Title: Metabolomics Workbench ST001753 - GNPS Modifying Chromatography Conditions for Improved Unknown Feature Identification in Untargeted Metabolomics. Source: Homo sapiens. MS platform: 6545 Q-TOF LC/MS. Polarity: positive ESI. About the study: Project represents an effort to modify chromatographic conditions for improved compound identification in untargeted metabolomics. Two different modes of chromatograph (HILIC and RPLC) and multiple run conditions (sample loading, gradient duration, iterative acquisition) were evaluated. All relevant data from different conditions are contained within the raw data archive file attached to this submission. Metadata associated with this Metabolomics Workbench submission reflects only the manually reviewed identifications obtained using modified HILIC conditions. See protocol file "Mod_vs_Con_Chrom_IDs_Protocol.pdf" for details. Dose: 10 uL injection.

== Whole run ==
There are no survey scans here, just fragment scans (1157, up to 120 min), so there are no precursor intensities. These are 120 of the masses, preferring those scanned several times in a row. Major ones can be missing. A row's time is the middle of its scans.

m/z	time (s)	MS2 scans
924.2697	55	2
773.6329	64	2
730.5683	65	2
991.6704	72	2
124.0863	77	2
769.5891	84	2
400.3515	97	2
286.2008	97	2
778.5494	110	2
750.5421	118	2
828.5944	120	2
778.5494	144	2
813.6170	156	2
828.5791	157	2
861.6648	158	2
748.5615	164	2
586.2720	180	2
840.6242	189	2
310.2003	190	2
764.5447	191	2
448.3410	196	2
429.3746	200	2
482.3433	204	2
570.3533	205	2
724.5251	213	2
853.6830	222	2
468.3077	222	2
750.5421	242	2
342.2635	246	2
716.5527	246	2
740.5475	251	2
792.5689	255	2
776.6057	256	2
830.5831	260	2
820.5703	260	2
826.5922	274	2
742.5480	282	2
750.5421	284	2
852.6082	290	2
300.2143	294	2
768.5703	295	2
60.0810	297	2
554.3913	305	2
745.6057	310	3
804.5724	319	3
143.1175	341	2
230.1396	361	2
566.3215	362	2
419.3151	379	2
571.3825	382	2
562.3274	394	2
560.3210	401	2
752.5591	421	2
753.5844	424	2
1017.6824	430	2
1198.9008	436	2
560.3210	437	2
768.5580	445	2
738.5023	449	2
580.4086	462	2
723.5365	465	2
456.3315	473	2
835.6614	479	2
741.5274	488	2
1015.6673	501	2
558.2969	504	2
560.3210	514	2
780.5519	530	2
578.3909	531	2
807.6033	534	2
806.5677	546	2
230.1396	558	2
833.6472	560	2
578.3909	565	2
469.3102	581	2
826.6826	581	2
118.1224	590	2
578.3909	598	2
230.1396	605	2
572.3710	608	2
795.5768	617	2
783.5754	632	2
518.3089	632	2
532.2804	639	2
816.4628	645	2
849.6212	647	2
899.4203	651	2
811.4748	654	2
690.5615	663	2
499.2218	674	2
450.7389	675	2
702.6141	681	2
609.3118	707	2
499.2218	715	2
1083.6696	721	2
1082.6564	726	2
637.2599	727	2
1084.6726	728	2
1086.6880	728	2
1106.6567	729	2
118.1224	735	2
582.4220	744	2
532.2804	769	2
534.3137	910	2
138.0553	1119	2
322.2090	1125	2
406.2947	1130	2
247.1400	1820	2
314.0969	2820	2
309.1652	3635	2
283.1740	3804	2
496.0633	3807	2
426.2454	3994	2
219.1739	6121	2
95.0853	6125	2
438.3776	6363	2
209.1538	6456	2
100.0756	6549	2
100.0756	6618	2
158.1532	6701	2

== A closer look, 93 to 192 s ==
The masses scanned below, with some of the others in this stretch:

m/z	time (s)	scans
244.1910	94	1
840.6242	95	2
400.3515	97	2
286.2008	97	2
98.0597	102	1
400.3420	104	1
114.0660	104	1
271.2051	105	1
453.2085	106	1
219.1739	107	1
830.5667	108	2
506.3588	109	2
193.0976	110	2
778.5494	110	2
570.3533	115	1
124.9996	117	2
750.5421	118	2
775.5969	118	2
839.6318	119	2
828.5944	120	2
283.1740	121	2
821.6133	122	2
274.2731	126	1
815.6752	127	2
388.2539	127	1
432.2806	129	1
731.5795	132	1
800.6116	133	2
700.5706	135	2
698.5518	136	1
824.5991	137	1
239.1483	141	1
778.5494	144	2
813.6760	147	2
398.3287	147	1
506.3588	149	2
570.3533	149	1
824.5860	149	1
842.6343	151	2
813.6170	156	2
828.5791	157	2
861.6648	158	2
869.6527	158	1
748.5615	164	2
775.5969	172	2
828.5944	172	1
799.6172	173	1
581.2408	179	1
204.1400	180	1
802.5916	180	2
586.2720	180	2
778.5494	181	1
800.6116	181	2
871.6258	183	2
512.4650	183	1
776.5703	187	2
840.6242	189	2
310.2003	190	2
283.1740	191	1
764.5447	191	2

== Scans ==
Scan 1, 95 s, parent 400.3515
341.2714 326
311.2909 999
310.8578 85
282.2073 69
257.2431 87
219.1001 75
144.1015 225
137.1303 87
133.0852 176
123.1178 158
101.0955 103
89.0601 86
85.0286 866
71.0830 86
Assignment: Fragments with one fitting formula: 89.0601 C4H9O2+, 85.0286 C4H5O2+.

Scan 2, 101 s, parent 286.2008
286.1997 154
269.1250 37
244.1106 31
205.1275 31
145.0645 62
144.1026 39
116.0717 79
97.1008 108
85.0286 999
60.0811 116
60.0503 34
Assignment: acylcarnitine; CAR 8:1; C15H27NO4; [M+H]+. The chain is known only by its carbons and double bonds.
Assigned peaks:
286.1997 C15H28NO4+ (precursor)
145.0645 C10H9O+
97.1008 C7H13+
85.0286 C4H5O2+
60.0811 C3H10N+

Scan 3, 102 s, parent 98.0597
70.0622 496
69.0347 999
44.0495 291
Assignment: Ion C5H8NO+, likely [M+H]+ of C5H7NO; structure open.

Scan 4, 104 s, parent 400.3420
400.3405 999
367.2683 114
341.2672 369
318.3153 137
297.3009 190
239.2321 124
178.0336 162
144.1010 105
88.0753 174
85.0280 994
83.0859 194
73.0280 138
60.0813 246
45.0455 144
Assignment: Fragments are those of a acylcarnitine. Mass fits CAR 16:0, C23H45NO4, as [M+H]+.
Assigned peaks:
400.3405 C23H46NO4+ (precursor)
341.2672 C20H37O4+ loss of C3H9N
318.3153 C22H40N+
144.1010 C7H14NO2+
88.0753 C4H10NO+
85.0280 C4H5O2+
83.0859 C6H11+
73.0280 C3H5O2+
60.0813 C3H10N+

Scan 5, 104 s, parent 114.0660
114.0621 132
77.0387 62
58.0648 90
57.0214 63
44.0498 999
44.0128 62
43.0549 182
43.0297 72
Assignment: [M+H]+ of C4H7N3O; a weak lead is Creatinine, CN1CC(=O)NC1=N or something close to it. Confidence 0.68.
Chance of each structure for C4H7N3O [M+H]+:
34% Creatinine, CN1CC(=O)NC1=N
66% something else
Assigned peaks:
58.0648 C3H8N+ loss of CN2O
44.0498 C2H6N+ loss of C2H2N2O
44.0128 CH2NO+ loss of C3H6N2
43.0549 C3H7+ loss of CHN3O

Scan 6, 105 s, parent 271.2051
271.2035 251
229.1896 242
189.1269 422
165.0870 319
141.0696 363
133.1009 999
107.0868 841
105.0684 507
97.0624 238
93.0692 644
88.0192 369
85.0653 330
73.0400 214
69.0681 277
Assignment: Ion formula probably C19H27O+.

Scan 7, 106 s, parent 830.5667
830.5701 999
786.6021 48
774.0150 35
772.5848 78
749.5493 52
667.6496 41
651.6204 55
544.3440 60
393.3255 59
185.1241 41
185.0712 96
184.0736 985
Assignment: Level 3: PC 40:8 | C48H80NO8P | [M+H]+.

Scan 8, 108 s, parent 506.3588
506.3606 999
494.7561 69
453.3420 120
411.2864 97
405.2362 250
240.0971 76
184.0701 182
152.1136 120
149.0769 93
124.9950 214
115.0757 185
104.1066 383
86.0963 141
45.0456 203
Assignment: Tentatively the lipid LPC O-18:2 (C26H52NO6P, [M+H]+).

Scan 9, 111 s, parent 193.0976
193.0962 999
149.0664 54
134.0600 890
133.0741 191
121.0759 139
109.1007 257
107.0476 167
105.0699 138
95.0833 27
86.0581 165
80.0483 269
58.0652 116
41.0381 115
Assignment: [M+H]+ of C10H12N2O2; best candidate, uncertain: 3-Hydroxycotinine, CN1C(=O)C(O)CC1c1cccnc1. Confidence 0.56.
Chance of each structure for C10H12N2O2 [M+H]+:
56% 3-Hydroxycotinine, CN1C(=O)C(O)CC1c1cccnc1
9% 3-hydroxy-1-methyl-5-pyridin-4-ylpyrrolidin-2-one, CN1C(=O)C(O)CC1c1ccncc1
35% something else
Assigned peaks:
193.0962 C10H13N2O2+ (precursor)
134.0600 C8H8NO+ loss of C2H5NO
121.0759 C7H9N2+ loss of C3H4O2
109.1007 C8H13+ loss of C2N2O2
105.0699 C8H9+ loss of C2H4N2O2
58.0652 C3H8N+
41.0381 C3H5+

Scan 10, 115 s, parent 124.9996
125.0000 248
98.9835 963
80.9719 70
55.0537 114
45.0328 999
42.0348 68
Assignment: Ion C2H6O4P+, likely [M+H]+ of C2H5O4P; structure open. Confidence 0.74.
Chance of each structure:
22% O=P1(O)OCCO1 as [M+H]+
8% 2-Hydroxyethyl phosphate, O=P(O)(O)OCCO as [M+H-H2O]+
70% something else
Assigned peaks:
125.0000 C2H6O4P+ (precursor)
98.9835 H4O4P+ loss of C2H2
45.0328 C2H5O+ loss of HPO3

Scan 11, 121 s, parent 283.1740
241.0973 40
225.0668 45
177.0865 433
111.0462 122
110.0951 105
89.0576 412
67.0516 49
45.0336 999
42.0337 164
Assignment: Fragments with one fitting formula: 45.0336 C2H5O+, 42.0337 C2H4N+.

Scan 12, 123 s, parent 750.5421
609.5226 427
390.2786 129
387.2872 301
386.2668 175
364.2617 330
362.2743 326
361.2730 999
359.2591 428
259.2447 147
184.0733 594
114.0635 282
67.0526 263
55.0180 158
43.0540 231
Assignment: Ion formula C43H77NO7P+; adduct and structure open. Confidence 0.99.
Assigned peaks:
609.5226 C41H69O3+
390.2786 C27H36NO+
387.2872 C25H39O3+
361.2730 C23H37O3+
55.0180 C3H3O+
43.0540 C3H7+

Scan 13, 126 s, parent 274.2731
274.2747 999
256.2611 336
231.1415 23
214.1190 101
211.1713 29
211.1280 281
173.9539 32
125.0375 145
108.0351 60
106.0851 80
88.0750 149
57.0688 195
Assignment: Ion formula C16H36NO2+; adduct and structure open.

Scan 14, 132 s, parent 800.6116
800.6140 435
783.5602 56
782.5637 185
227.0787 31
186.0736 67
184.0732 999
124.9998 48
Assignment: Precursor ion composition C45H87NO8P+; no structure assigned.
Assigned peaks:
800.6140 C45H87NO8P+ (precursor)
124.9998 C2H6O4P+

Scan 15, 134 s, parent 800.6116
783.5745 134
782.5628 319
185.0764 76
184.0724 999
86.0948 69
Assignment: Level 4: C45H87NO8P+.

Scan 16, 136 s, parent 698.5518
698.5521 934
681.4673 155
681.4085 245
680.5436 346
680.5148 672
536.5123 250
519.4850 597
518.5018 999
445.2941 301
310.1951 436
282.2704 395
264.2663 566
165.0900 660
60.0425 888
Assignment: Level 3: HexCer 18:1;O2/16:1 | C40H75NO8 | [M+H]+.
Assigned peaks:
698.5521 C40H76NO8+ (precursor)
680.5436 C40H74NO7+ loss of H2O
165.0900 C10H13O2+

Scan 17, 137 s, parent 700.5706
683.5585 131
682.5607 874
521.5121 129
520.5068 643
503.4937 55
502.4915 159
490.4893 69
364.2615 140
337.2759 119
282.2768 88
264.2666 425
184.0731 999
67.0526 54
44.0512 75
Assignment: hexosylceramide; HexCer 18:1;O2/16:0; C40H77NO8; [M+H]+.
Assigned peaks:
682.5607 C40H76NO7+ loss of H2O
520.5068 C34H66NO2+
364.2615 C25H34NO+
337.2759 C24H35N+•
264.2666 C18H34N+

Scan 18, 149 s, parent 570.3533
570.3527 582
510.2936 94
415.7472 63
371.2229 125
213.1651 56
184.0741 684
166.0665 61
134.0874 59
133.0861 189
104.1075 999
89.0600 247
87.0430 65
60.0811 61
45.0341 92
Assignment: Fragments are those of a lysophosphatidylcholine. Mass fits LPC 22:5, C30H52NO7P, as [M+H]+.
Assigned peaks:
570.3527 C30H53NO7P+ (precursor)
371.2229 C19H34NO4P+•
104.1075 C5H14NO+
87.0430 C4H7O2+
60.0811 C3H10N+
45.0341 C2H5O+

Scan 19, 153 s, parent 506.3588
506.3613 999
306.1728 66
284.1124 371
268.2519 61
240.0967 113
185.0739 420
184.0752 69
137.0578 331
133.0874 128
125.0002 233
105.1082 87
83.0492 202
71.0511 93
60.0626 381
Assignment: Ion formula C26H53NO6P+; adduct and structure open. This scan alone may not settle the call.

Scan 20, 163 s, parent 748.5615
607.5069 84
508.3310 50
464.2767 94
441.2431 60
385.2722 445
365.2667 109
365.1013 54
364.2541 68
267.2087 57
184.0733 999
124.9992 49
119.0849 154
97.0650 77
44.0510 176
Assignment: Probably LPC 36:5, C44H80NO7P, as [M+H-H2O]+. Confidence 0.74.
Assigned peaks:
124.9992 C2H6O4P+
119.0849 C9H11+
97.0650 C6H9O+

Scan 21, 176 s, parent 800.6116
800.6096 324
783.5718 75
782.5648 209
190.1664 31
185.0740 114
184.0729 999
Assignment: The ion is best explained as C45H87NO8P+.

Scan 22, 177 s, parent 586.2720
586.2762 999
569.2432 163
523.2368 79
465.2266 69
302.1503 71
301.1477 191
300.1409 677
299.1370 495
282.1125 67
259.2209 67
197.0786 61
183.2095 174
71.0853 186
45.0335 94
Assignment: Precursor loses NH3 to 569.2432. Fragments with one fitting formula: 71.0853 C5H11+, 45.0335 C2H5O+.

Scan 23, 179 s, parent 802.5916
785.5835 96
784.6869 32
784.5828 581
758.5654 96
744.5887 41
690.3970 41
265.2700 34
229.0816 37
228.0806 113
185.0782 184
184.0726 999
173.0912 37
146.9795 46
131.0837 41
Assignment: Ion C44H85NO9P+, likely [M+H]+ of C44H84NO9P; structure open. Confidence 0.76. Class: Glycerophospholipids.
Assigned peaks:
784.5828 C44H83NO8P+ loss of H2O
758.5654 C42H81NO8P+ loss of C2H4O
744.5887 C42H83NO7P+ loss of C2H2O2
228.0806 C17H10N+

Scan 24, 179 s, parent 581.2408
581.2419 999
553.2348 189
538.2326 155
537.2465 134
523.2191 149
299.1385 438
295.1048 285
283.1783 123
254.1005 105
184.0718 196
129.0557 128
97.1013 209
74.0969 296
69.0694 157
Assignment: Precursor loses HNCO to 538.2326. Fragments with one fitting formula: 97.1013 C7H13+, 74.0969 C4H12N+, 69.0694 C5H9+.

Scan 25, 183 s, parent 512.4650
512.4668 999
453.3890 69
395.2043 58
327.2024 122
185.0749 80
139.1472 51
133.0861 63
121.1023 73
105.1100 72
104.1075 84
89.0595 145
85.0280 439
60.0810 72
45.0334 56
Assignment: CAR 24:0, C31H61NO4, [M+H]+; acylcarnitine by its class-specific fragments. Branching and the place of the chain on the backbone are not determined.
Assigned peaks:
512.4668 C31H62NO4+ (precursor)
139.1472 C10H19+
104.1075 C5H14NO+
85.0280 C4H5O2+
60.0810 C3H10N+
45.0334 C2H5O+

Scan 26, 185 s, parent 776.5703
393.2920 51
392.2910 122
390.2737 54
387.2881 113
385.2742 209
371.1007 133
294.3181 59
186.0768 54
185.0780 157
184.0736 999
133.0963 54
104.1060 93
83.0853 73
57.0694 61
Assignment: Fragments with one fitting formula: 133.0963 C5H13N2O2+, 104.1060 C5H14NO+, 83.0853 C6H11+, 57.0694 C4H9+.

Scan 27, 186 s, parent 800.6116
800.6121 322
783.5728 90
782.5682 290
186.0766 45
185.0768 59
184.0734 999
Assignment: Formula only (level 4): ion C45H87NO8P+; adduct uncertain.

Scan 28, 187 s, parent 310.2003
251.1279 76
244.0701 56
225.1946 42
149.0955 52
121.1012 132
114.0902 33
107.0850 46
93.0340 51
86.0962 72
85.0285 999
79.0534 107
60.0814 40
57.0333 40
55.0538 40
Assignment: [M+H]+ of CAR 10:3, C17H27NO4 (rule-based lipid annotation).
Assigned peaks:
251.1279 C14H19O4+ loss of C3H9N
149.0955 C10H13O+
121.1012 C9H13+
107.0850 C8H11+
93.0340 C6H5O+
86.0962 C5H12N+
85.0285 C4H5O2+
79.0534 C6H7+
60.0814 C3H10N+
57.0333 C3H5O+
55.0538 C4H7+

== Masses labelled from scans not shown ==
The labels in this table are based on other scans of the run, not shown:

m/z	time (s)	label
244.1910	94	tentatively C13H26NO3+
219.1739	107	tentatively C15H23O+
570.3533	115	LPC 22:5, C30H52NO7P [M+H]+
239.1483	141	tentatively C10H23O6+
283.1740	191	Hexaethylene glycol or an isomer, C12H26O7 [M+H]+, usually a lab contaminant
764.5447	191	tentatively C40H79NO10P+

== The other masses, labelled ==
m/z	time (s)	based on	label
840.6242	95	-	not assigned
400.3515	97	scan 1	not assigned
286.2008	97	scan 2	CAR 8:1, C15H27NO4 [M+H]+
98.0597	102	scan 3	probably C5H7NO [M+H]+
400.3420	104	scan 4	CAR 16:0, C23H45NO4 [M+H]+
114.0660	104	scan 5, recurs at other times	tentatively Creatinine or an isomer, C4H7N3O [M+H]+ (perhaps background, or a peak's tail)
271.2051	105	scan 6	tentatively C19H27O+
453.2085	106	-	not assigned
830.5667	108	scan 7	PC 40:8, C48H80NO8P [M+H]+
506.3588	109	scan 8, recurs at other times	tentatively LPC O-18:2, C26H52NO6P [M+H]+ (perhaps background, or a peak's tail)
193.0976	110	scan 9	tentatively 3-Hydroxycotinine, C10H12N2O2 [M+H]+
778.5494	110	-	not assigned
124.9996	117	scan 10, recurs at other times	probably C2H5O4P [M+H]+ (perhaps background, or a peak's tail)
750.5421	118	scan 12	C43H77NO7P+
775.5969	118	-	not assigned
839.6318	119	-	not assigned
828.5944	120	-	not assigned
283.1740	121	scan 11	not assigned
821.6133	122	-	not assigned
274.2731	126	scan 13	probably C16H36NO2+
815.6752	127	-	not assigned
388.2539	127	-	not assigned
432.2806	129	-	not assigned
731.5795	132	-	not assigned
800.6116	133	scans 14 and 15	C45H87NO8P+
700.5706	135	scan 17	HexCer 18:1;O2/16:0, C40H77NO8 [M+H]+
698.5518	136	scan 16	HexCer 18:1;O2/16:1, C40H75NO8 [M+H]+
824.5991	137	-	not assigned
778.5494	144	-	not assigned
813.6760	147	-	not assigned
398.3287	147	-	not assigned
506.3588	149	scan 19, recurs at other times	probably C26H53NO6P+ (perhaps background, or a peak's tail)
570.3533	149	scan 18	LPC 22:5, C30H52NO7P [M+H]+
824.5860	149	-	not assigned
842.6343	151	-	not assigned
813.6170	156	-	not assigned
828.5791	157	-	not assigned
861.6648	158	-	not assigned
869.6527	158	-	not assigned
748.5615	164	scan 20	likely LPC 36:5, C44H80NO7P [M+H-H2O]+
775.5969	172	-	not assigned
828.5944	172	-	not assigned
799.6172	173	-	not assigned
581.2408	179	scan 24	not assigned
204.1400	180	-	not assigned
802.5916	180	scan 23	probably C44H84NO9P [M+H]+
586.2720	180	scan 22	not assigned
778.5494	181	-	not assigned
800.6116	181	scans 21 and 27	C45H87NO8P+
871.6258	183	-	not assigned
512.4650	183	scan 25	CAR 24:0, C31H61NO4 [M+H]+
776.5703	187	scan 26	not assigned
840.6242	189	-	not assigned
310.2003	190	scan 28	CAR 10:3, C17H27NO4 [M+H]+